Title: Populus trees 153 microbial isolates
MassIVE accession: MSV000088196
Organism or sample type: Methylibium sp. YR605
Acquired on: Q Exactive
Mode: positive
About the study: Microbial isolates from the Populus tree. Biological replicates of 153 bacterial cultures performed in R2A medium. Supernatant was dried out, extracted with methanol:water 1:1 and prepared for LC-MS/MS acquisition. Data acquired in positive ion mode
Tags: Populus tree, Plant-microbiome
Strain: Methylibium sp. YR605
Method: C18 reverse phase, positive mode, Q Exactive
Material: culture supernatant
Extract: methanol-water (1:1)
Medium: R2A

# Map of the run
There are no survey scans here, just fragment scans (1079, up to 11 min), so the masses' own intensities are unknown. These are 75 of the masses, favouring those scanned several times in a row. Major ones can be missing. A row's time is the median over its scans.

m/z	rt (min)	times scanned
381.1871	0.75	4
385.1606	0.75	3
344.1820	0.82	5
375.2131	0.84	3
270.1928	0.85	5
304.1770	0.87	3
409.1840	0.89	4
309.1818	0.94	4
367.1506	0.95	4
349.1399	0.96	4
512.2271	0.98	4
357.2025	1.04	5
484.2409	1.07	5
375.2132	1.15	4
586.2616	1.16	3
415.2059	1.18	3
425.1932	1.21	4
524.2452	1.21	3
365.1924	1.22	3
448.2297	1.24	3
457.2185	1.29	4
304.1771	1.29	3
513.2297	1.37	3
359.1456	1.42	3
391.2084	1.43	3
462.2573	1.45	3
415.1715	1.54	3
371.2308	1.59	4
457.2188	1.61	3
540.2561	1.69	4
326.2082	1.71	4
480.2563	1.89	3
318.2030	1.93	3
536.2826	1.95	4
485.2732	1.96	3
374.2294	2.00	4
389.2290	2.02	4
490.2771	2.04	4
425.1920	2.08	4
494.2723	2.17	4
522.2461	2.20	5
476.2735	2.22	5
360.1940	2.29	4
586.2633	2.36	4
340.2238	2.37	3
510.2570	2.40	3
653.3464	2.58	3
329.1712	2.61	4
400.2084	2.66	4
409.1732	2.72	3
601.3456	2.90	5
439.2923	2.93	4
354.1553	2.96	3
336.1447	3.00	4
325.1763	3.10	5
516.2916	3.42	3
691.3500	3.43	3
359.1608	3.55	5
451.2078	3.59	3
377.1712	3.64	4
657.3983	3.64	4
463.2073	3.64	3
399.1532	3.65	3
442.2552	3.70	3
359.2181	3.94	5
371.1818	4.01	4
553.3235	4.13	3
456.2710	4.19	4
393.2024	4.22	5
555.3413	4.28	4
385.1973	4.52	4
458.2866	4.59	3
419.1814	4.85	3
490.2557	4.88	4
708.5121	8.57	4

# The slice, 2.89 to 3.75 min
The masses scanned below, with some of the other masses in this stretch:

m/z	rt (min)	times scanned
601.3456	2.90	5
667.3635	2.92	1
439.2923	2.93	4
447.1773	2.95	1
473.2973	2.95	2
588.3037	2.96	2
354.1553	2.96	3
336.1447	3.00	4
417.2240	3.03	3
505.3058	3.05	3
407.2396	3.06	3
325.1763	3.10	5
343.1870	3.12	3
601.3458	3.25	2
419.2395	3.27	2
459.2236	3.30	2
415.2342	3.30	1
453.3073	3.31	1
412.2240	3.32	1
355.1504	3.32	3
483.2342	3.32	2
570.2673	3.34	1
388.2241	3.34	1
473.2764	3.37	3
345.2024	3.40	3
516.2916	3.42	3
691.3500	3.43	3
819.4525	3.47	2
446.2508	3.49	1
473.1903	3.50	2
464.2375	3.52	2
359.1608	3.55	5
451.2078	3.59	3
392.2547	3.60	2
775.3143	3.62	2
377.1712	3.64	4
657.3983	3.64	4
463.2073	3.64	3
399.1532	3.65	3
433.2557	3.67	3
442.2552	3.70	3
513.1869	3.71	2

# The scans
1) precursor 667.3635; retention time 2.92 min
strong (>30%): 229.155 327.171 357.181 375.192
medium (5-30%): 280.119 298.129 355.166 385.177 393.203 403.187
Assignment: Tentative composition C29H52N6NaO10+. This scan alone may not settle the call.
Assigned peaks: 393.203 C20H29N2O6+ | 375.192 C20H27N2O5+ | 327.171 C19H23N2O3+ | 229.155 C11H21N2O3+

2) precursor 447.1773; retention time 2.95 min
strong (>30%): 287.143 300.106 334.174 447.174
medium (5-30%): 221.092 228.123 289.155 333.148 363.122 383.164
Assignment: No confident match or formula.

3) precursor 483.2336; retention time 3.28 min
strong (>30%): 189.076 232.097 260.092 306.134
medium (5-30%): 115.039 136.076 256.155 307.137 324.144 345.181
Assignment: Likely formula C23H34N2O9 ([M+H]+, ion C23H35N2O9+).
Assigned peaks: 345.181 C19H25N2O4+ loss of C4H10O5 | 324.144 C16H22NO6+ loss of C7H13NO3 | 306.134 C16H20NO5+ loss of C7H15NO4 | 260.092 C14H14NO4+ | 256.155 C13H22NO4+ | 232.097 C13H14NO3+ | 189.076 C8H13O5+ | 136.076 C8H10NO+ | 115.039 C5H7O3+

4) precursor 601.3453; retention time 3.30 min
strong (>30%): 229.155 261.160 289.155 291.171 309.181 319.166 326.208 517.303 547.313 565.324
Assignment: Likely formula C28H48N4O10 ([M+H]+, ion C28H49N4O10+).
Assigned peaks: 565.324 C28H45N4O8+ loss of 2 H2O | 547.313 C28H43N4O7+ loss of 3 H2O | 326.208 C16H28N3O4+ | 319.166 C17H23N2O4+ | 309.181 C16H25N2O4+ | 291.171 C16H23N2O3+ | 289.155 C16H21N2O3+ | 261.160 C15H21N2O2+ | 229.155 C11H21N2O3+

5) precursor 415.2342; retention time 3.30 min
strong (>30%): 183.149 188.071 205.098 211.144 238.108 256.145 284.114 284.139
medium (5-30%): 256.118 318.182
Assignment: Tentatively CC(C)CC(NC(=O)C1CCCN1)C(=O)NC(Cc1c[nH]c2ccccc12)C(=O)O or a related isomer (C22H30N4O4, [M+H]+).
Assigned peaks: 318.182 C17H24N3O3+ loss of C5H7NO | 284.139 C16H18N3O2+ loss of C6H13NO2 | 256.145 C15H18N3O+ loss of C7H13NO3 | 238.108 C12H16NO4+ loss of C10H15N3 | 211.144 C11H19N2O2+ | 205.098 C11H13N2O2+ | 188.071 C11H10NO2+ | 183.149 C10H19N2O+

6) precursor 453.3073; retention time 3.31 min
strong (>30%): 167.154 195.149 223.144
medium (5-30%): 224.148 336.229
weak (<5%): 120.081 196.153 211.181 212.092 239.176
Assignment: Likely formula C23H40N4O5 ([M+H]+, ion C23H41N4O5+).
Assigned peaks: 336.229 C18H30N3O3+ loss of C5H11NO2 | 223.144 C12H19N2O2+ | 195.149 C11H19N2O+ | 167.154 C10H19N2+

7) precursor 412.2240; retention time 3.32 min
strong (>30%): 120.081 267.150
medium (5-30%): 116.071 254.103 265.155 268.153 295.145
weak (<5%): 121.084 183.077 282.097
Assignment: [M+H]+ of C23H29N3O4; probably Phe-Phe-Val, CC(C)C(NC(=O)C(Cc1ccccc1)NC(=O)C(N)Cc1ccccc1)C(=O)O or a near isomer. Likely class: Carboxylic acids and derivatives.
Assigned peaks: 295.145 C18H19N2O2+ loss of C5H11NO2 | 267.150 C17H19N2O+ loss of C6H11NO3 | 265.155 C14H21N2O3+ loss of C9H9NO | 116.071 C5H10NO2+

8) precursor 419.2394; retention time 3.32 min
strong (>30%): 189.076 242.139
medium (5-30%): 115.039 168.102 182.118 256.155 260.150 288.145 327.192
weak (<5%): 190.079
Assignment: Tentative composition C19H35N2O8+.
Assigned peaks: 327.192 C16H27N2O5+ loss of C3H8O3 | 288.145 C13H22NO6+ loss of C6H13NO2 | 260.150 C12H22NO5+ loss of C7H13NO3 | 256.155 C13H22NO4+ loss of C6H13NO4 | 242.139 C12H20NO4+ loss of C7H15NO4 | 189.076 C8H13O5+ | 182.118 C10H16NO2+ | 168.102 C9H14NO2+ | 115.039 C5H7O3+

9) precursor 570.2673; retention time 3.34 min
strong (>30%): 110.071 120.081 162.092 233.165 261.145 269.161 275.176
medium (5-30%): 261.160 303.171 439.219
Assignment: Low-mass fragments fit 110.071 C5H8N3+.

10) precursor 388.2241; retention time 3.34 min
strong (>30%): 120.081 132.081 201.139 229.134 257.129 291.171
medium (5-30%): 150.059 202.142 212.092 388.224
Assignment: Likely formula C21H29N3O4 ([M+H]+, ion C21H30N3O4+). Likely class: Carboxylic acids and derivatives.
Assigned peaks: 388.224 C21H30N3O4+ precursor | 291.171 C16H23N2O3+ loss of C5H7NO | 257.129 C15H17N2O2+ loss of C6H13NO2 | 229.134 C14H17N2O+ loss of C7H13NO3 | 212.092 C10H14NO4+ loss of C11H16N2 | 201.139 C13H17N2+ loss of C8H13NO4 | 132.081 C9H10N+

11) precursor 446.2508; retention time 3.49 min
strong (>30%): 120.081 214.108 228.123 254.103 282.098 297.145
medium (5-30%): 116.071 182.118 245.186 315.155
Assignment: Likely formula C20H35N3O8 ([M+H]+, ion C20H36N3O8+).
Assigned peaks: 315.155 C14H23N2O6+ loss of C6H13NO2 | 297.145 C14H21N2O5+ loss of C6H15NO3 | 254.103 C12H16NO5+ loss of C8H20N2O3 | 245.186 C12H25N2O3+ | 228.123 C11H18NO4+ | 214.108 C10H16NO4+ | 182.118 C10H16NO2+ | 116.071 C5H10NO2+

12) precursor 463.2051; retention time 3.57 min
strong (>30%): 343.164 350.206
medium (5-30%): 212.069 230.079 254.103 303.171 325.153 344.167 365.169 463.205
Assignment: Likely formula C21H32N2O8 ([M+Na]+, ion C21H32N2NaO8+).
Assigned peaks: 463.205 C21H32N2NaO8+ precursor | 365.169 C16H26N2NaO6+ loss of C5H6O2 | 343.164 C17H24N2NaO4+ loss of C4H8O4 | 325.153 C17H22N2NaO3+ loss of C4H10O5 | 303.171 C17H23N2O3+ loss of C4H9NaO5 | 254.103 C12H16NO5+ | 230.079 C11H13NNaO3+ | 212.069 C11H11NNaO2+

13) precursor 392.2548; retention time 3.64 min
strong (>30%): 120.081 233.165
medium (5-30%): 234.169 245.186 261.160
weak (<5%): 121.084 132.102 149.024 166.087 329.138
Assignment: Tentatively Phe-Leu-Leu, CC(C)CC(NC(=O)C(CC(C)C)NC(=O)C(N)Cc1ccccc1)C(=O)O or a related isomer (C21H33N3O4, [M+H]+). Likely class: Polypeptides.
Ranked candidates for C21H33N3O4 [M+H]+: Phe-Leu-Leu, CC(C)CC(NC(=O)C(CC(C)C)NC(=O)C(N)Cc1ccccc1)C(=O)O (34%) | Phe-Leu-Ile, CCC(C)C(NC(=O)C(CC(C)C)NC(=O)C(N)Cc1ccccc1)C(=O)O (14%) | Phe-Ile-Leu, CCC(C)C(NC(=O)C(N)Cc1ccccc1)C(=O)NC(CC(C)C)C(=O)O (8%) | Phe-Ile-Ile, CCC(C)C(NC(=O)C(NC(=O)C(N)Cc1ccccc1)C(C)CC)C(=O)O (5%) | something else (39%)
Assigned peaks: 261.160 C15H21N2O2+ loss of C6H13NO2 | 245.186 C12H25N2O3+ loss of C9H9NO | 233.165 C14H21N2O+ loss of C7H13NO3

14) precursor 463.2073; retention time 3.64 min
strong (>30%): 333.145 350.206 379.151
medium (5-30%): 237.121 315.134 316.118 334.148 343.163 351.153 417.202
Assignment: Likely formula C23H30N2O8 ([M+H]+, ion C23H31N2O8+). Likely class: Carboxylic acids and derivatives.
Assigned peaks: 417.202 C22H29N2O6+ loss of CH2O2 | 379.151 C18H23N2O7+ loss of C5H8O | 343.163 C16H25NO7+• | 333.145 C17H21N2O5+ loss of C6H10O3 | 316.118 C17H18NO5+ loss of C6H13NO3 | 315.134 C17H19N2O4+ loss of C6H12O4

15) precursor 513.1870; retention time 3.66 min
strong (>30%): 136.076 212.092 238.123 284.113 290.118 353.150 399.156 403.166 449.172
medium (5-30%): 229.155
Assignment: Likely formula C26H28N2O9 ([M+H]+, ion C26H29N2O9+).
Assigned peaks: 449.172 C25H25N2O6+ loss of CH2O2 + H2O | 403.166 C24H23N2O4+ loss of C2H6O5 | 399.156 C21H23N2O6+ loss of C5H6O3 | 353.150 C20H21N2O4+ loss of C6H8O5 | 290.118 C19H16NO2+ | 284.113 C13H18NO6+ | 238.123 C16H16NO+ | 229.155 C11H21N2O3+ | 212.092 C10H14NO4+ | 136.076 C8H10NO+

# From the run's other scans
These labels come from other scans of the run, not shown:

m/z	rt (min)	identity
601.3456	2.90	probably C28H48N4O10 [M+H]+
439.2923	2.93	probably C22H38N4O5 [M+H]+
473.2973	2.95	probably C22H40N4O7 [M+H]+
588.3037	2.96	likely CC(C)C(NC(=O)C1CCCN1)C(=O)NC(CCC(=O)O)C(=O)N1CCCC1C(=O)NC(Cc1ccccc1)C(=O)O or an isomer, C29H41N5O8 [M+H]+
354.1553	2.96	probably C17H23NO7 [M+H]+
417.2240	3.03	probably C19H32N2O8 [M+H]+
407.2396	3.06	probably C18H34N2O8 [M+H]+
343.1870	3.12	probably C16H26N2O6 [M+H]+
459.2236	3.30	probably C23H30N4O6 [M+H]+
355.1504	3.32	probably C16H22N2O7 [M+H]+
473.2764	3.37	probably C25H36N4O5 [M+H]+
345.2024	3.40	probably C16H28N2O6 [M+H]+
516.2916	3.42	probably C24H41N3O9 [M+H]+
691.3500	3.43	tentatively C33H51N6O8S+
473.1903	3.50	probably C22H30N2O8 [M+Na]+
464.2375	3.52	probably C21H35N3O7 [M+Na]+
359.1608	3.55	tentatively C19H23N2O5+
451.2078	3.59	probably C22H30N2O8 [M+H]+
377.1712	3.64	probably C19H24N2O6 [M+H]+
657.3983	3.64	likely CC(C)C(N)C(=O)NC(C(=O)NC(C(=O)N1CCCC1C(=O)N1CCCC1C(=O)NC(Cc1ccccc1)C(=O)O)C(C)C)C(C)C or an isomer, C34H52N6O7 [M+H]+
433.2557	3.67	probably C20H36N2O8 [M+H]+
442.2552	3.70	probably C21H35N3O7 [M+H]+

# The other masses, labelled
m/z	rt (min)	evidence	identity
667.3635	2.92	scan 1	tentatively C29H52N6NaO10+
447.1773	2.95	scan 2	unknown
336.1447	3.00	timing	probably [M+H-H2O]+ of the molecule that gives 354.1553 (C17H23NO7)
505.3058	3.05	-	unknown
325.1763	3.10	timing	probably [M+H-H2O]+ of the molecule that gives 343.1870 (C16H26N2O6)
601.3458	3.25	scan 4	probably C28H48N4O10 [M+H]+
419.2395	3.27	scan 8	tentatively C19H35N2O8+
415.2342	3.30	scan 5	tentatively CC(C)CC(NC(=O)C1CCCN1)C(=O)NC(Cc1c[nH]c2ccccc12)C(=O)O or an isomer, C22H30N4O4 [M+H]+
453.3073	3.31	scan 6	probably C23H40N4O5 [M+H]+
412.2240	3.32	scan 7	likely Phe-Phe-Val or an isomer, C23H29N3O4 [M+H]+
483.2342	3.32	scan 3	probably C23H34N2O9 [M+H]+
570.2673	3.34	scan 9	unknown
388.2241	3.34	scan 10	probably C21H29N3O4 [M+H]+
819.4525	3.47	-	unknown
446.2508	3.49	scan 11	probably C20H35N3O8 [M+H]+
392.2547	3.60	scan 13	tentatively Phe-Leu-Leu or an isomer, C21H33N3O4 [M+H]+
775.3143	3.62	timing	probably [2M+Na]+ of the molecule that gives 377.1712 (C19H24N2O6)
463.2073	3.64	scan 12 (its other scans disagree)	probably C21H32N2O8 [M+Na]+
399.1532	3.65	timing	probably [M+Na]+ of the molecule that gives 377.1712 (C19H24N2O6)
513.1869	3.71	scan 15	probably C26H28N2O9 [M+H]+

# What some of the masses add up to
- At 2.96 min, 2 masses probably come from one molecule, C17H23NO7: 354.1553 [M+H]+ and 336.1447 [M+H-H2O]+.
- At 3.12 min, 2 masses probably come from one molecule, C16H26N2O6: 343.1870 [M+H]+ and 325.1763 [M+H-H2O]+.
- At 3.64 min, 3 masses probably come from one molecule, C19H24N2O6: 377.1712 [M+H]+, 399.1532 [M+Na]+ and 775.3143 [2M+Na]+.